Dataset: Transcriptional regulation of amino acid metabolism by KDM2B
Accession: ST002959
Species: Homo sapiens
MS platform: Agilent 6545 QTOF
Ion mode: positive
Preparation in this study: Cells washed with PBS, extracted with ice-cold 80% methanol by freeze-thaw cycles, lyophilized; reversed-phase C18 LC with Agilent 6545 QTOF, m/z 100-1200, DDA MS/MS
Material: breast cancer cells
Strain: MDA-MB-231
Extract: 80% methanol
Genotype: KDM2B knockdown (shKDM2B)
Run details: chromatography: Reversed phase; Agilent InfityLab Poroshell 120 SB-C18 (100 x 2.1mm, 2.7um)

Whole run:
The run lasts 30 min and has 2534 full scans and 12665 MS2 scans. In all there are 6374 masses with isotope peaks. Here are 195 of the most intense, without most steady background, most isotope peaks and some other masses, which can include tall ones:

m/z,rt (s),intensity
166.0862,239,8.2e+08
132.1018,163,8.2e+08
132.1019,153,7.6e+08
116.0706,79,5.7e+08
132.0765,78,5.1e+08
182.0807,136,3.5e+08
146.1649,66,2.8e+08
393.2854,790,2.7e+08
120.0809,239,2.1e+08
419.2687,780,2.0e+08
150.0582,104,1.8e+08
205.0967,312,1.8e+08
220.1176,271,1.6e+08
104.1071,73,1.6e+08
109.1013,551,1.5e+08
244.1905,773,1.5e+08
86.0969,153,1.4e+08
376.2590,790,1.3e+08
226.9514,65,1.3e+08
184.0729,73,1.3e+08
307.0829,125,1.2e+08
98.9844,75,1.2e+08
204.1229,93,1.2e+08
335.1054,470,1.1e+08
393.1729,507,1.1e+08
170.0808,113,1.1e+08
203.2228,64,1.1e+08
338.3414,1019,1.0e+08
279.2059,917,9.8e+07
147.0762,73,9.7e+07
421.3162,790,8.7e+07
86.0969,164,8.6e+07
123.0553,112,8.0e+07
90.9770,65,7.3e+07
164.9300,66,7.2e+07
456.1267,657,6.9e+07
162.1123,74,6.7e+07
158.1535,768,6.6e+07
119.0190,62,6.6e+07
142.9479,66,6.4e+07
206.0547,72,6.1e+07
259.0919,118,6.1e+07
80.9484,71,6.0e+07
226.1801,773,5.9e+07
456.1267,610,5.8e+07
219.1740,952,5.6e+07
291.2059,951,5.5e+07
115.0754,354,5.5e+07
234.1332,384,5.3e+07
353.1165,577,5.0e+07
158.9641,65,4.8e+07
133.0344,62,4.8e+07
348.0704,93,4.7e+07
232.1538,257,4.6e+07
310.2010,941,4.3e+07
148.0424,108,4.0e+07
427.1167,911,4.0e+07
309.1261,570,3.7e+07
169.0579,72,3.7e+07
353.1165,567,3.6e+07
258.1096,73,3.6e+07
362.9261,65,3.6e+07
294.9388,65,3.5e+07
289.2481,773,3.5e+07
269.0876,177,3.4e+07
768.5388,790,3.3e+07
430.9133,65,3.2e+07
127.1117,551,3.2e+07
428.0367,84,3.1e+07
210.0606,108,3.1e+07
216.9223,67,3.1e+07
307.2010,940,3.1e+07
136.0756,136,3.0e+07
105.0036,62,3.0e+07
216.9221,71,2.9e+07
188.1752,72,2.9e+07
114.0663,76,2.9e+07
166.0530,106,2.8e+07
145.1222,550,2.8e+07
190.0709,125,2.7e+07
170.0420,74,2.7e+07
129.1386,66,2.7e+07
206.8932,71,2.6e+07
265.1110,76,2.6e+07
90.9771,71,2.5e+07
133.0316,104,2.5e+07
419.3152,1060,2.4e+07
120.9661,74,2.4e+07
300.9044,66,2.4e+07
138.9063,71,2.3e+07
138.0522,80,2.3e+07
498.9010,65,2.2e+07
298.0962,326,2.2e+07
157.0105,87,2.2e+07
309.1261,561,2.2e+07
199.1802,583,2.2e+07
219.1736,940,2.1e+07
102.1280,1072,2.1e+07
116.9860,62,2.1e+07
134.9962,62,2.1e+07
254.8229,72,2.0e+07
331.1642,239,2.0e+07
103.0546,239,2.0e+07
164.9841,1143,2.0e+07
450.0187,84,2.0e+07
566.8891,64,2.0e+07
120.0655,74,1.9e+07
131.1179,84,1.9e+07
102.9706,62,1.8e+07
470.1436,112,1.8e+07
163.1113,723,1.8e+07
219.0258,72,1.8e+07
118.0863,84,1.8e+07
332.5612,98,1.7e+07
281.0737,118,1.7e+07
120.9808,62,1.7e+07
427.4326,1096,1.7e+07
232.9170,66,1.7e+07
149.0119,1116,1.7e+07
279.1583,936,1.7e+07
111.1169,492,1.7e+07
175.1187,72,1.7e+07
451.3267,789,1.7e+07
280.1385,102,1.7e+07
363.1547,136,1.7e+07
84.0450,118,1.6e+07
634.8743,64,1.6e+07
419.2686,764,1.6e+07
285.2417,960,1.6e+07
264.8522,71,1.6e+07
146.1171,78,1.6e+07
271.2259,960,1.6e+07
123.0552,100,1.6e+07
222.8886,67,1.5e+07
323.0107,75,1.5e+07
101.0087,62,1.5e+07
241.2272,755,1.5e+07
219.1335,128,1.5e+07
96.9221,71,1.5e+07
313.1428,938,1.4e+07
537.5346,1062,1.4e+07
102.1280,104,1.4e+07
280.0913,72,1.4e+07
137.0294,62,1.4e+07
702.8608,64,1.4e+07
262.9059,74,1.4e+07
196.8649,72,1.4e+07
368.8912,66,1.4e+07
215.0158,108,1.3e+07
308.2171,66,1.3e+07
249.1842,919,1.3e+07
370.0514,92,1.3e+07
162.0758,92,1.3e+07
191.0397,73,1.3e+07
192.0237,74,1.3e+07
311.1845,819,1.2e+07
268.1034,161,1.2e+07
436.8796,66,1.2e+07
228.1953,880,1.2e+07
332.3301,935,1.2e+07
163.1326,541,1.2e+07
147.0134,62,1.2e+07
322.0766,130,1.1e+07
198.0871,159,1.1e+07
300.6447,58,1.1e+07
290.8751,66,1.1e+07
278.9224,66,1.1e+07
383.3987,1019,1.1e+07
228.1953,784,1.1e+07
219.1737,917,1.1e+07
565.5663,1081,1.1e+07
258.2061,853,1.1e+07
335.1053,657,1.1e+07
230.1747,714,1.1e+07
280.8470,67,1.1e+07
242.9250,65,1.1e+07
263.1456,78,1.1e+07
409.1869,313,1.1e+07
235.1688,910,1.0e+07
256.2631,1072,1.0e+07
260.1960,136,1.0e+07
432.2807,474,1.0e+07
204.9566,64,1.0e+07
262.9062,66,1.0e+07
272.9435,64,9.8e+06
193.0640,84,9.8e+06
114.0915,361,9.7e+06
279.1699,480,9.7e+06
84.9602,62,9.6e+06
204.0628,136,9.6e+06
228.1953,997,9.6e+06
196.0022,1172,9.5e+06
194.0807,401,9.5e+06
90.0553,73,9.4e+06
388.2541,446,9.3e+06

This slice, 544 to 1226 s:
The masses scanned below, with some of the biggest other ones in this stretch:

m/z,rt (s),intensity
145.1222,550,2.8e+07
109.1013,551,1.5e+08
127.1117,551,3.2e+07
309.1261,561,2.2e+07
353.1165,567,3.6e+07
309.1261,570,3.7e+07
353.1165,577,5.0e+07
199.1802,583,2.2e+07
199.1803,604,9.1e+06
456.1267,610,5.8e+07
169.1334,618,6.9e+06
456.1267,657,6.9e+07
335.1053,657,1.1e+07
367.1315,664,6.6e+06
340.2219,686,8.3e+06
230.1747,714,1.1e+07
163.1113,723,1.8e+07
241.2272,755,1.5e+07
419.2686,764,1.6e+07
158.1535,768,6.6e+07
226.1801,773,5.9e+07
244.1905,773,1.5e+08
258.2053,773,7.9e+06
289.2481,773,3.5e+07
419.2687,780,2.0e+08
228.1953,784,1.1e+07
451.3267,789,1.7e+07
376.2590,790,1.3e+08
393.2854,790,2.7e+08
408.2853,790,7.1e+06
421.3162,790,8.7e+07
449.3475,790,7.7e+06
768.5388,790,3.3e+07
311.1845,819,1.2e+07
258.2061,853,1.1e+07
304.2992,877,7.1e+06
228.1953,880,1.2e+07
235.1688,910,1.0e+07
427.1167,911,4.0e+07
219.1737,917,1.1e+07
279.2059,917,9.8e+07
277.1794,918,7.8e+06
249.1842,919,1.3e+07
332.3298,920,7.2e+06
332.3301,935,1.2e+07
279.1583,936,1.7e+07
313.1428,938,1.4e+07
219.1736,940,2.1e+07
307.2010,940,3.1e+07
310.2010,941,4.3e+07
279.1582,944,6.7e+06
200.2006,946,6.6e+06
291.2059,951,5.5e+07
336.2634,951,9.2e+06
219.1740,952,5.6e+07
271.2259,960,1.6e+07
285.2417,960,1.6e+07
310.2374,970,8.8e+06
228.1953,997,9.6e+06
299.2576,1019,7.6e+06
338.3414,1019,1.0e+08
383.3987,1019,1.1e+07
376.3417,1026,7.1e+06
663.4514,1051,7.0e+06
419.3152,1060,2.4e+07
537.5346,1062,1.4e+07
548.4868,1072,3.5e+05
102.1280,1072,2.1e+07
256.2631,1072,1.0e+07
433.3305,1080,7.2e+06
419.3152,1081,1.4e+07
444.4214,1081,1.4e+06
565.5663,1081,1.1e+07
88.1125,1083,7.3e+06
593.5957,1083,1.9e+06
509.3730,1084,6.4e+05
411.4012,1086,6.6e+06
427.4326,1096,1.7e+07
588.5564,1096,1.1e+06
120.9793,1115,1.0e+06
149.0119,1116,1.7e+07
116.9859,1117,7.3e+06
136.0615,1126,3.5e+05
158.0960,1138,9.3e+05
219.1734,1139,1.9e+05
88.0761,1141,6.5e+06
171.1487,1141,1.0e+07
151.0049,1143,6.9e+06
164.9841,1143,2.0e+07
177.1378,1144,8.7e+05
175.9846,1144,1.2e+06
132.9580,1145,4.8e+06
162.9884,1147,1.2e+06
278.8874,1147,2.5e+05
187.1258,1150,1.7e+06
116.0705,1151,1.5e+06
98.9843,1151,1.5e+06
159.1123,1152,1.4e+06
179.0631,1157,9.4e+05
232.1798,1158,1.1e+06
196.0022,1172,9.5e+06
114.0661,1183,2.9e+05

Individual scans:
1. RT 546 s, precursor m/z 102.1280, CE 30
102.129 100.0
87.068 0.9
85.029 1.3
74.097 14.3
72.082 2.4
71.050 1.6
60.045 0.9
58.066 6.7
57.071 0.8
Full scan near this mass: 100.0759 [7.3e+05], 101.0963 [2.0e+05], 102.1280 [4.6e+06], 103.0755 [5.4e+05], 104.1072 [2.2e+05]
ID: [M+H]+ of C6H15N, probably Triethylamine, CCN(CC)CC. Estimated probability 0.76. Class: Organonitrogen compounds.
Assigned peaks:
- 102.129: C6H16N+ precursor
- 74.097: C4H12N+ (C2H4 lost)
- 72.082: C4H10N+ (C2H6 lost)
- 58.066: C3H8N+ (C3H8 lost)
- 57.071: C4H9+ (C2H7N lost)
Possible structures for C6H15N [M+H]+ (probability):
- Triethylamine, CCN(CC)CC, p=0.76
- something else, p=0.24

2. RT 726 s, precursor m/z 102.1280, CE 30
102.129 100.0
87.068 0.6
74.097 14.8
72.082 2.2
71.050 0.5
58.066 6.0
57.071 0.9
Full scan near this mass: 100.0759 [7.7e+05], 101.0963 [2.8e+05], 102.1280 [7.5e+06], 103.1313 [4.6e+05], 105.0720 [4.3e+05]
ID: [M+H]+ of C6H15N, probably Triethylamine, CCN(CC)CC. Estimated probability 0.78. Class: Organonitrogen compounds.
Assigned peaks:
- 102.129: C6H16N+ precursor
- 74.097: C4H12N+ (C2H4 lost)
- 72.082: C4H10N+ (C2H6 lost)
- 58.066: C3H8N+ (C3H8 lost)
- 57.071: C4H9+ (C2H7N lost)
Possible structures for C6H15N [M+H]+ (probability):
- Triethylamine, CCN(CC)CC, p=0.78
- something else, p=0.22

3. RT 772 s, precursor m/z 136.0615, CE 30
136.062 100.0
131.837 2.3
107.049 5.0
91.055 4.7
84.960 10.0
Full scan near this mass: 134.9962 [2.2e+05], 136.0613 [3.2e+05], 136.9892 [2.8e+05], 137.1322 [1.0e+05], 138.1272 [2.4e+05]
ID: The ion is C5H6N5+.

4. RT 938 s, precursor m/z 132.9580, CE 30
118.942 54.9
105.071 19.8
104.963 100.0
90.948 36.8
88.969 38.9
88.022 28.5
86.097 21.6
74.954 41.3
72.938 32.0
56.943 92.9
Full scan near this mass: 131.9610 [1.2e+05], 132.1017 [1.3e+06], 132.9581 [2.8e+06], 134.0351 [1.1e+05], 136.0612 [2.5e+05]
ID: Likely inorganic or metal-containing ion. Estimated probability 0.80.

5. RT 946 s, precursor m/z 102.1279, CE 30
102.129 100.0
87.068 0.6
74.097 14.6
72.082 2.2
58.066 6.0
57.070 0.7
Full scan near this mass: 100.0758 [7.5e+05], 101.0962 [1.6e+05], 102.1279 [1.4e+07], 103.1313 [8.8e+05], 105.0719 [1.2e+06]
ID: [M+H]+ of C6H15N, probably Triethylamine, CCN(CC)CC. Estimated probability 0.78. Class: Organonitrogen compounds.
Assigned peaks:
- 102.129: C6H16N+ precursor
- 74.097: C4H12N+ (C2H4 lost)
- 72.082: C4H10N+ (C2H6 lost)
- 58.066: C3H8N+ (C3H8 lost)
- 57.070: C4H9+ (C2H7N lost)
Possible structures for C6H15N [M+H]+ (probability):
- Triethylamine, CCN(CC)CC, p=0.78
- something else, p=0.22

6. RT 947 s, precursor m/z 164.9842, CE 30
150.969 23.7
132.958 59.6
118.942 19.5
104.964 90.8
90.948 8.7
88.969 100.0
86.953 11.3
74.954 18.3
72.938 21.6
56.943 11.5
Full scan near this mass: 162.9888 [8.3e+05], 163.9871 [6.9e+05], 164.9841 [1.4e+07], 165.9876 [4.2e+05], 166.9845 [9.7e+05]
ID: Likely inorganic or metal-containing ion. Estimated probability 0.80.

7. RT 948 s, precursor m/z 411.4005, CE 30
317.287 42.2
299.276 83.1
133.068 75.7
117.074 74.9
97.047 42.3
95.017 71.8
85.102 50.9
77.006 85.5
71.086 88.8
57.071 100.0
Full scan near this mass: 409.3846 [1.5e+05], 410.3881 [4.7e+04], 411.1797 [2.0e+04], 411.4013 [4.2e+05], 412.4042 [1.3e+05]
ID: By mass alone: 85.102 C6H13+, 71.086 C5H11+.

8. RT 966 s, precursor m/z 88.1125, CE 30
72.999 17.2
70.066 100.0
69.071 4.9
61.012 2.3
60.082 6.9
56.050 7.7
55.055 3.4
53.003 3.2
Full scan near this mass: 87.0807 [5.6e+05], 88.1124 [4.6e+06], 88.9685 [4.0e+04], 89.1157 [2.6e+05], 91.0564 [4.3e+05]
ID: No confident match or formula.

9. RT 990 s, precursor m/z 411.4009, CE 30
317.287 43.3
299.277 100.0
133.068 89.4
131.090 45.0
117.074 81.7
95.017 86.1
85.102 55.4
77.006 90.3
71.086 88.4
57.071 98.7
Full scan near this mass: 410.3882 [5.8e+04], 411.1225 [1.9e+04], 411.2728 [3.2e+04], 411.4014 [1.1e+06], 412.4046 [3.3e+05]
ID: By mass alone: 85.102 C6H13+, 71.086 C5H11+.

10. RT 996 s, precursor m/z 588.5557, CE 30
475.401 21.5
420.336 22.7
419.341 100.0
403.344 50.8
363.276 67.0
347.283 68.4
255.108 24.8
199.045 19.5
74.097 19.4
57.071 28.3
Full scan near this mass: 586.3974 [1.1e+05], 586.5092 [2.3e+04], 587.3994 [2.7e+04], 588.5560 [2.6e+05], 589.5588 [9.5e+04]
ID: By mass alone: 74.097 C4H12N+.

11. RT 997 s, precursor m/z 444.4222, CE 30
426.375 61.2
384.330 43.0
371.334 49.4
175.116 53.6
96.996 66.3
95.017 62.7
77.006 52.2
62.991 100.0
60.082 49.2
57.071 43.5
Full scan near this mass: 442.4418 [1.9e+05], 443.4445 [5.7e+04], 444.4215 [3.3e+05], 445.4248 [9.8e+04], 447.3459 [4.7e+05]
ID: Unknown.

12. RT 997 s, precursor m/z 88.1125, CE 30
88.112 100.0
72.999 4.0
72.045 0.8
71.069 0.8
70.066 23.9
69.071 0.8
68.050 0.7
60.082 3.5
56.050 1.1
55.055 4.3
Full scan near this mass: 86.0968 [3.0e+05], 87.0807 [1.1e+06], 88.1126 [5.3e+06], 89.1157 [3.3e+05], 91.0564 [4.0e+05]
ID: Losses from the precursor: C2H4 to 60.082.

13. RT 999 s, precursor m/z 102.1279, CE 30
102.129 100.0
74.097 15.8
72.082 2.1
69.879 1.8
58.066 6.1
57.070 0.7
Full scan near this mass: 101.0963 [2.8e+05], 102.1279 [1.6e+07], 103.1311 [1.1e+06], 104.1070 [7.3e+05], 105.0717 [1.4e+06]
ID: [M+H]+ of C6H15N, probably Triethylamine, CCN(CC)CC. Estimated probability 0.77. Class: Organonitrogen compounds.
Assigned peaks:
- 102.129: C6H16N+ precursor
- 74.097: C4H12N+ (C2H4 lost)
- 72.082: C4H10N+ (C2H6 lost)
- 58.066: C3H8N+ (C3H8 lost)
- 57.070: C4H9+ (C2H7N lost)
Possible structures for C6H15N [M+H]+ (probability):
- Triethylamine, CCN(CC)CC, p=0.77
- something else, p=0.23

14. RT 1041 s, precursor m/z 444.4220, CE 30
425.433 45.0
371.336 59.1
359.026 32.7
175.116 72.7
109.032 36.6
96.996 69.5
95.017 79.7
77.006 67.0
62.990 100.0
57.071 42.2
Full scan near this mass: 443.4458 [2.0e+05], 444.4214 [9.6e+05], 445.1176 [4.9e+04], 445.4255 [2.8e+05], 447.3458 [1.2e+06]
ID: Not annotated.

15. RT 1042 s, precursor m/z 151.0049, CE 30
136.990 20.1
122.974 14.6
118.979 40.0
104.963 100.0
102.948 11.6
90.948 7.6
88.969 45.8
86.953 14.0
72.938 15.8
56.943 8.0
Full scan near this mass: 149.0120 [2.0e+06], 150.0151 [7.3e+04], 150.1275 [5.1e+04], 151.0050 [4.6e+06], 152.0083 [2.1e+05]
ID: Likely inorganic or metal-containing ion. Estimated probability 0.80.

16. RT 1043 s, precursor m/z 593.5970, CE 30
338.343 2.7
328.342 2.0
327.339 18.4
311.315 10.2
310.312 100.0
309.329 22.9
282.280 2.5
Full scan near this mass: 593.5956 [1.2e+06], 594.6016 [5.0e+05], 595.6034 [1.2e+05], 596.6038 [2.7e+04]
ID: Likely CCCCCCCCCCCCCCCCCC(=O)NCCNC(=O)CCCCCCCCCCCCCCCCC or a close isomer (C38H76N2O2, [M+H]+). Estimated probability 0.75. Class: Fatty Acyls.
Assigned peaks:
- 327.339: C20H43N2O+
- 310.312: C20H40NO+

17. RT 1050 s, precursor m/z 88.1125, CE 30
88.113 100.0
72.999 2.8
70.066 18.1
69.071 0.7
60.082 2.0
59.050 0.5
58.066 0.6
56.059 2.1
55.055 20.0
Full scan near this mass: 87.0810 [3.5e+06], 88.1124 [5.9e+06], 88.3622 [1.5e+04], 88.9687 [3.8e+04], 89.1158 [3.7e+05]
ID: Losses from the precursor: C2H4 to 60.082.

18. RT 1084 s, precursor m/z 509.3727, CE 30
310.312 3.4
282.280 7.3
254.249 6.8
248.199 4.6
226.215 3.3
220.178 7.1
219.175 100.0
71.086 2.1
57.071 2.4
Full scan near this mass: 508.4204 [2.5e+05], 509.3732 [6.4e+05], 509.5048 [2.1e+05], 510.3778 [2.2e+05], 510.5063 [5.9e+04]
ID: Candidate ion formulas, none certain: C32H49N2O3+ 0.77. The first would be C32H48N2O3 as [M+H]+. Under C32H49N2O3+: peaks explained: 282.280 C18H36NO+, 254.249 C16H32NO+, 219.175 C15H23O+.

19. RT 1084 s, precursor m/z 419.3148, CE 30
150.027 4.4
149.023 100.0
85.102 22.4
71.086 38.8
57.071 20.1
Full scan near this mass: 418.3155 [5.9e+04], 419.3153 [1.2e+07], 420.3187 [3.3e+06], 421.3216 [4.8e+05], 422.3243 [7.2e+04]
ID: By mass alone: 85.102 C6H13+, 71.086 C5H11+.

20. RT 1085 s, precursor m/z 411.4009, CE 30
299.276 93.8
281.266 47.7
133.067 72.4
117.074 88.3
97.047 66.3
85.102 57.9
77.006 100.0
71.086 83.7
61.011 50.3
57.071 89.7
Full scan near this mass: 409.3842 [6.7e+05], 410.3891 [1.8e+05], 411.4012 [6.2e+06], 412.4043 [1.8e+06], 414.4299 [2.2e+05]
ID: By mass alone: 85.102 C6H13+, 71.086 C5H11+.

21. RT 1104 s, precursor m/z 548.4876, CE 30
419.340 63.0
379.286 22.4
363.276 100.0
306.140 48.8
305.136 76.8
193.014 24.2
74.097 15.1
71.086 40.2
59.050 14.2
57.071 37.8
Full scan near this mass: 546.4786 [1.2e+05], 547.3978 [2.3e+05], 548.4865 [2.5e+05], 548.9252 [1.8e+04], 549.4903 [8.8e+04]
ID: By mass alone: 74.097 C4H12N+.

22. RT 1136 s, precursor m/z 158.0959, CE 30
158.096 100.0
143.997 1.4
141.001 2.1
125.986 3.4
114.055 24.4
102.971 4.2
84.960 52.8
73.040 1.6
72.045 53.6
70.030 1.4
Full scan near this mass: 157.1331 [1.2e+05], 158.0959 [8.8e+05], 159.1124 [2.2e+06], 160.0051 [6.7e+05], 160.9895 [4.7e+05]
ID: No annotation.

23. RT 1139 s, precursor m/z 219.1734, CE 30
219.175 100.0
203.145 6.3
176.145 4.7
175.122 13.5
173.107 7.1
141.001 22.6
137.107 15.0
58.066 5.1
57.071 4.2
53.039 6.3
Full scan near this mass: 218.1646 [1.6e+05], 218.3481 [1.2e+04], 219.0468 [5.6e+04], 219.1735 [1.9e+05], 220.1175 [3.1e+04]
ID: Tentative composition C15H23O+. The call may need more than this one scan.

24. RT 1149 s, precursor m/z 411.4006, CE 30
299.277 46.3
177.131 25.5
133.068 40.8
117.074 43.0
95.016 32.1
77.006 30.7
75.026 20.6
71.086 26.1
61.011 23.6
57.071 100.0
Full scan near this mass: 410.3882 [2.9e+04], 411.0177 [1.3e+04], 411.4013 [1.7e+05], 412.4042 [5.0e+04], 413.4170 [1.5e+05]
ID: By mass alone: 71.086 C5H11+.

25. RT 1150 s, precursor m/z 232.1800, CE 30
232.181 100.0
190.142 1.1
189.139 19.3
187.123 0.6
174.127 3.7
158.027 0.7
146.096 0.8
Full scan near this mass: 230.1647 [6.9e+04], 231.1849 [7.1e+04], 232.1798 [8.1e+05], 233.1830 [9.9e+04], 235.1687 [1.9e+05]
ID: Tentative composition C14H22N3+. The call may need more than this one scan. Estimated probability 0.67.
Assigned peaks:
- 232.181: C14H22N3+ precursor
- 189.139: C12H17N2+ (C2H5N lost)

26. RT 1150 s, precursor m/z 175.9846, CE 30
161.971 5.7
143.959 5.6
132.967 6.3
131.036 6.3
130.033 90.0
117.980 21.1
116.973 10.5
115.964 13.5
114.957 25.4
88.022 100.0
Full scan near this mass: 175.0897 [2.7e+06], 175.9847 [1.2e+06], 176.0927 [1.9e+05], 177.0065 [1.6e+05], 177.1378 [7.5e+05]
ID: Likely inorganic or metal-containing ion. This scan alone may not settle the call. Estimated probability 0.78.

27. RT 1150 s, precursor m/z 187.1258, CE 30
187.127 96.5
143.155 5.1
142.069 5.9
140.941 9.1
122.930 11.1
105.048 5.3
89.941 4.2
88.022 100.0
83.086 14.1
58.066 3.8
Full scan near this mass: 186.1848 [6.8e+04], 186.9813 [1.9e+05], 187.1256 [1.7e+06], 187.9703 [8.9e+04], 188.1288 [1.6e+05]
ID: Tentatively 3-cyclohexyl-1,1-dimethylthiourea, CN(C)C(=S)NC1CCCCC1 (C9H18N2S, [M+H]+). Estimated probability 0.60.
Assigned peaks:
- 187.127: C9H19N2S+ precursor
- 143.155: C8H19N2+ (CS lost)
- 142.069: C7H12NS+ (C2H7N lost)
- 105.048: C3H9N2S+ (C6H10 lost)
- 88.022: C3H6NS+ (C6H13N lost)
- 83.086: C6H11+ (C3H8N2S lost)
Possible structures for C9H18N2S [M+H]+ (probability):
- 3-cyclohexyl-1,1-dimethylthiourea, CN(C)C(=S)NC1CCCCC1, p=0.60
- something else, p=0.40

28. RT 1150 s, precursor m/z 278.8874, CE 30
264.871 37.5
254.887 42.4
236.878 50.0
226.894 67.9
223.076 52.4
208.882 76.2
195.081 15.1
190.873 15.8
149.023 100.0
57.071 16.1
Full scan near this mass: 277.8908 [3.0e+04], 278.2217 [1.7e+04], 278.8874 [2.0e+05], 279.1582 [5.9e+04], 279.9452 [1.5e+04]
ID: Likely inorganic or metal-containing ion. Estimated probability 0.80.

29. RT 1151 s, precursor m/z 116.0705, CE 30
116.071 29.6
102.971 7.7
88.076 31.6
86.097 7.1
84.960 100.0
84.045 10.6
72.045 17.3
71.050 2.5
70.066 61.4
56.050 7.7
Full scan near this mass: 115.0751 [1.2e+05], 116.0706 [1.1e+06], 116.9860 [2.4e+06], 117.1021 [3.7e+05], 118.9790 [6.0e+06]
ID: Likely formula C5H9NO2 ([M+H]+, ion C5H10NO2+). Estimated probability 0.87.
Assigned peaks:
- 116.071: C5H10NO2+ precursor
- 88.076: C4H10NO+ (CO lost)
- 84.045: C4H6NO+ (CH4O lost)
- 72.045: C3H6NO+ (C2H4O lost)
- 70.066: C4H8N+ (CH2O2 lost)
- 56.050: C3H6N+ (C2H4O2 lost)

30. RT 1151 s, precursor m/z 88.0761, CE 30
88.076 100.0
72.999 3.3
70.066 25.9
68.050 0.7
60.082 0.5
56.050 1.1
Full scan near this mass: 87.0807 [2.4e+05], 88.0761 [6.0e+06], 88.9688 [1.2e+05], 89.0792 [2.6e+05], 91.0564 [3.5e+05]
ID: The ion is C4H10NO+. Estimated probability 0.92.
Assigned peaks:
- 88.076: C4H10NO+ precursor
- 70.066: C4H8N+ (H2O lost)
- 56.050: C3H6N+ (CH4O lost)
Possible structures (probability):
- Diethanolamine, OCCNCCO as [M+H-H2O]+, p=0.28
- 1,2-dimethylaziridin-2-ol, CN1CC1(C)O as [M+H]+, p=0.05
- 2-(1-Aziridinyl)ethanol, OCCN1CC1 as [M+H]+, p=0.04
- something else, p=0.63

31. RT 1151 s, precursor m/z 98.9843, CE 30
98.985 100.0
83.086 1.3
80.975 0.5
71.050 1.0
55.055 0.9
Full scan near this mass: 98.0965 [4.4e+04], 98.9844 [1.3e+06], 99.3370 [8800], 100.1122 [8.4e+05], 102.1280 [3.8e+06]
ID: Tentative composition C2H4KO2+. Possibly formed in the source.

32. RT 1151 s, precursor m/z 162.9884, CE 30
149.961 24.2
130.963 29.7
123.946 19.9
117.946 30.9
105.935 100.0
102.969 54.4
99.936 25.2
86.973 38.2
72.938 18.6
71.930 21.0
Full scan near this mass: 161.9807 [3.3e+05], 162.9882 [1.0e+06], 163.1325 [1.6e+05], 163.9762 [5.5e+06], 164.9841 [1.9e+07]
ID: Likely inorganic or metal-containing ion. Estimated probability 0.80.

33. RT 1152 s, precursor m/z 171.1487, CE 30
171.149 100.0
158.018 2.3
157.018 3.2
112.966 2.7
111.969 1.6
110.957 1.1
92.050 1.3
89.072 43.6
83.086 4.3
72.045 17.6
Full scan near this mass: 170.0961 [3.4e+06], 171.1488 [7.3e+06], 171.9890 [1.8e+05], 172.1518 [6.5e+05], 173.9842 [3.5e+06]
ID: Tentatively 3-Cyclohexyl-1,1-dimethylurea, CN(C)C(=O)NC1CCCCC1 (C9H18N2O, [M+H]+). Estimated probability 0.65.
Assigned peaks:
- 171.149: C9H19N2O+ precursor
- 89.072: C3H9N2O+ (C6H10 lost)
- 83.086: C6H11+ (C3H8N2O lost)
- 72.045: C3H6NO+ (C6H13N lost)
Possible structures for C9H18N2O [M+H]+ (probability):
- 3-Cyclohexyl-1,1-dimethylurea, CN(C)C(=O)NC1CCCCC1, p=0.65
- something else, p=0.35

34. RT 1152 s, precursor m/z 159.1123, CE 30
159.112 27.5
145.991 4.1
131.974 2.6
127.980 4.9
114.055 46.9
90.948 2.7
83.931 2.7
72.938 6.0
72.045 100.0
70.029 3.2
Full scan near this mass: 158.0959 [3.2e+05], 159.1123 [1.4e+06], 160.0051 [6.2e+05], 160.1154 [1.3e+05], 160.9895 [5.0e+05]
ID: Tentatively N,N-dimethylmorpholine-4-carboxamide, CN(C)C(=O)N1CCOCC1 (C7H14N2O2, [M+H]+). Estimated probability 0.55.
Assigned peaks:
- 159.112: C7H15N2O2+ precursor
- 114.055: C5H8NO2+ (C2H7N lost)
- 72.045: C3H6NO+ (C4H9NO lost)
Possible structures for C7H14N2O2 [M+H]+ (probability):
- N,N-dimethylmorpholine-4-carboxamide, CN(C)C(=O)N1CCOCC1, p=0.55
- something else, p=0.45

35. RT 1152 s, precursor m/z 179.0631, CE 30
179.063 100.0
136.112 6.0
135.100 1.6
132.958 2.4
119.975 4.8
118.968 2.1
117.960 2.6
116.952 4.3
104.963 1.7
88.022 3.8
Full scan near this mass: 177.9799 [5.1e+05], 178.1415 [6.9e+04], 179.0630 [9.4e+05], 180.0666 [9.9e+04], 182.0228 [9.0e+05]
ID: Unassigned.

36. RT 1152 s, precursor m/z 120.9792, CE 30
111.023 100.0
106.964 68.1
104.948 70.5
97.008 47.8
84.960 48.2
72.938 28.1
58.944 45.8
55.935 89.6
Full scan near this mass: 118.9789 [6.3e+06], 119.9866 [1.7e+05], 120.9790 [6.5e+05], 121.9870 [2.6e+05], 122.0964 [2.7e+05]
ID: Likely inorganic or metal-containing ion. Estimated probability 0.80.

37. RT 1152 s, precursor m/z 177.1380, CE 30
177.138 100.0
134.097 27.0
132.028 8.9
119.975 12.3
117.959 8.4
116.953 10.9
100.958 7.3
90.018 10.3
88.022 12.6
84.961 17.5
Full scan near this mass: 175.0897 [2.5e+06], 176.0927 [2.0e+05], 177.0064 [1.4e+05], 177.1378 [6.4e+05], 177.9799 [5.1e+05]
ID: Tentative composition C11H17N2+. The call may need more than this one scan.

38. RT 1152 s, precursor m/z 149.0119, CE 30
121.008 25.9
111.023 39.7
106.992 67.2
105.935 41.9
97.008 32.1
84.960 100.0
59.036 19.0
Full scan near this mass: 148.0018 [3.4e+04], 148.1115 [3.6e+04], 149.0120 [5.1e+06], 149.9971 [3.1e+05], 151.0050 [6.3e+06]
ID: Likely inorganic or metal-containing ion. This scan alone may not settle the call. Estimated probability 0.78.

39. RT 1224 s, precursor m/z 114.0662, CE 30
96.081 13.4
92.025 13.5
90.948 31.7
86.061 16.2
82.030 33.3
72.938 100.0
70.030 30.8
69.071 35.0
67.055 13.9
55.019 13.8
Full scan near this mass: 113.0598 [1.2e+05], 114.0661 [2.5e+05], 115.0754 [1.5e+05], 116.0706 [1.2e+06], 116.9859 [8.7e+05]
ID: Tentative composition C4H8N3O+.

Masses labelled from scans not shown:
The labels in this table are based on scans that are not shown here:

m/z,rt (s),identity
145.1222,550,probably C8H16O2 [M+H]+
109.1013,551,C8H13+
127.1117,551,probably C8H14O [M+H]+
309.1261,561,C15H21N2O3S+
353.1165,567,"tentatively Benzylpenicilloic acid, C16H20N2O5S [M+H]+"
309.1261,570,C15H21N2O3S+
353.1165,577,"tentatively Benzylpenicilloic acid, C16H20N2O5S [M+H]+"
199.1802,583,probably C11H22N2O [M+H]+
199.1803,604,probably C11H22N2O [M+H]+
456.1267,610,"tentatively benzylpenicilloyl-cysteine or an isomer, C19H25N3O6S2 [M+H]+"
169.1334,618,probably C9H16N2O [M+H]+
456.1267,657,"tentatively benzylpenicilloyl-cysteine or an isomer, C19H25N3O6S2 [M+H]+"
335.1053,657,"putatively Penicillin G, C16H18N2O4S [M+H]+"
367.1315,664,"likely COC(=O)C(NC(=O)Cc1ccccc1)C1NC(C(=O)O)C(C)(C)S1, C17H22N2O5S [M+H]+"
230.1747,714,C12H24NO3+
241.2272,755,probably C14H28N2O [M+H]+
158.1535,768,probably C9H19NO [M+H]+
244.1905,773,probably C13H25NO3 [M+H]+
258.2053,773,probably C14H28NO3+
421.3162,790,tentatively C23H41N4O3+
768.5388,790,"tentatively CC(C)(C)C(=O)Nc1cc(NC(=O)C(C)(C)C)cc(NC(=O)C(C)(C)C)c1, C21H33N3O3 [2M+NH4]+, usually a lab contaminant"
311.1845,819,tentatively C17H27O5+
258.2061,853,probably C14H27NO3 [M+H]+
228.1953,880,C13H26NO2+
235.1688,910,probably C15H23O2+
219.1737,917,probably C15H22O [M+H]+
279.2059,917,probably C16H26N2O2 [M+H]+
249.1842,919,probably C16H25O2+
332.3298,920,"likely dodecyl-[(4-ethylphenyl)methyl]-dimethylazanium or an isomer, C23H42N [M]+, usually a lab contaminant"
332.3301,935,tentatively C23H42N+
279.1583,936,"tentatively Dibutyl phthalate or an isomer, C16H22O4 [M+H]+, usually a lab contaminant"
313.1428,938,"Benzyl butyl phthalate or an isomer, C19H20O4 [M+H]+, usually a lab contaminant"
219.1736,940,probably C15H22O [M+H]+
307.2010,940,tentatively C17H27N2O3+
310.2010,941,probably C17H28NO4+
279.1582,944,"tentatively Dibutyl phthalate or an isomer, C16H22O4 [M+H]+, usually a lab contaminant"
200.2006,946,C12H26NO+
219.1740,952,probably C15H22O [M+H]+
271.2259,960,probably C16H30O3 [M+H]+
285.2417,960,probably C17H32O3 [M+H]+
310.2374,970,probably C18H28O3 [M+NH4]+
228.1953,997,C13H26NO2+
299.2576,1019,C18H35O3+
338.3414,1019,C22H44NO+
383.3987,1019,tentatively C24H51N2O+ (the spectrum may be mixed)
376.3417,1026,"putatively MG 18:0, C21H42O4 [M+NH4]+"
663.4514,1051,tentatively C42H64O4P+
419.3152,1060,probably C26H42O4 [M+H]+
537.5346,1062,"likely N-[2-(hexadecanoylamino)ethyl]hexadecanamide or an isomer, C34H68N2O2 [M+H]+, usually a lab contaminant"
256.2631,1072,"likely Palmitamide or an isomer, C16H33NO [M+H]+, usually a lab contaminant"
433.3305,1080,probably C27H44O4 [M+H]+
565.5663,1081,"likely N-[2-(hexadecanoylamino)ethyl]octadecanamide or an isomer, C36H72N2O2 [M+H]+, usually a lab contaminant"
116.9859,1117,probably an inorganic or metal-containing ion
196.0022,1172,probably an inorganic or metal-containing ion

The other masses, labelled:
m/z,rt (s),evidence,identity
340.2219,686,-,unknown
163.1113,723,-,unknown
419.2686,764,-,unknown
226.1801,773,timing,probably [M+H-H2O]+ of the molecule that gives 244.1905 (C13H25NO3)
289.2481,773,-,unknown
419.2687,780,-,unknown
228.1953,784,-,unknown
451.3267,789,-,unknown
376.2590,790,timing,"probably [M+H]+ of the molecule that gives 768.5388 (C21H33N3O3), usually a lab contaminant"
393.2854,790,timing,"probably [M+NH4]+ of the molecule that gives 768.5388 (C21H33N3O3), usually a lab contaminant"
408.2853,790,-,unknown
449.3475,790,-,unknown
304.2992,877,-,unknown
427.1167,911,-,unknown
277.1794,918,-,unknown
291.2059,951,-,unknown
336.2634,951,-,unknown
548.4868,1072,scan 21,unknown
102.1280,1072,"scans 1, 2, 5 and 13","likely Triethylamine, C6H15N [M+H]+, usually a lab contaminant"
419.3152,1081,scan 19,unknown
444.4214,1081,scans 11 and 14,unknown
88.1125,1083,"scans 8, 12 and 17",unknown
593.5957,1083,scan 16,"likely CCCCCCCCCCCCCCCCCC(=O)NCCNC(=O)CCCCCCCCCCCCCCCCC or an isomer, C38H76N2O2 [M+H]+, usually a lab contaminant"
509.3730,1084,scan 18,unknown
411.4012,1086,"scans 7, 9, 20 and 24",unknown
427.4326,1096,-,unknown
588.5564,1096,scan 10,unknown
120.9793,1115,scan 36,probably an inorganic or metal-containing ion
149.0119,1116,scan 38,probably an inorganic or metal-containing ion
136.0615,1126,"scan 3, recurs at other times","probably C5H6N5+ (perhaps background, or a peak's tail)"
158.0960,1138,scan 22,unknown
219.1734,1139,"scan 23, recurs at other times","tentatively C15H23O+ (perhaps background, or a peak's tail)"
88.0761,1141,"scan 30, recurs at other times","C4H10NO+ (perhaps background, or a peak's tail)"
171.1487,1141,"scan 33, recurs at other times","tentatively 3-Cyclohexyl-1,1-dimethylurea, C9H18N2O [M+H]+ (perhaps background, or a peak's tail)"
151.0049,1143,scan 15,probably an inorganic or metal-containing ion
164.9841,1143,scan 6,probably an inorganic or metal-containing ion
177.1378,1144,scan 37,tentatively C11H17N2+
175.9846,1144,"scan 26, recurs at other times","probably an inorganic or metal-containing ion (perhaps background, or a peak's tail)"
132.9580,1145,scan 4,probably an inorganic or metal-containing ion
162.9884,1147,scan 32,probably an inorganic or metal-containing ion
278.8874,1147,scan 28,probably an inorganic or metal-containing ion
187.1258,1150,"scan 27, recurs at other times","tentatively 3-cyclohexyl-1,1-dimethylthiourea, C9H18N2S [M+H]+ (perhaps background, or a peak's tail)"
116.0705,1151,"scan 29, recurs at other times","probably C5H9NO2 [M+H]+ (perhaps background, or a peak's tail)"
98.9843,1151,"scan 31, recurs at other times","tentatively C2H4KO2+ (perhaps background, or a peak's tail)"
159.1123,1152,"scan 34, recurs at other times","tentatively N,N-dimethylmorpholine-4-carboxamide, C7H14N2O2 [M+H]+ (perhaps background, or a peak's tail)"
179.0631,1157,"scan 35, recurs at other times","unknown (perhaps background, or a peak's tail)"
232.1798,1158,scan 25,tentatively C14H22N3+
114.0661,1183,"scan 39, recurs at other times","tentatively C4H8N3O+ (perhaps background, or a peak's tail)"

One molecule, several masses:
- At 773 s, 2 masses probably come from one molecule, C13H25NO3: 244.1905 [M+H]+ and 226.1801 [M+H-H2O]+.
- At 790 s, 3 masses probably come from one molecule, tentatively CC(C)(C)C(=O)Nc1cc(NC(=O)C(C)(C)C)cc(NC(=O)C(C)(C)C)c1 (C21H33N3O3), usually a lab contaminant: 768.5388 [2M+NH4]+, 376.2590 [M+H]+ and 393.2854 [M+NH4]+.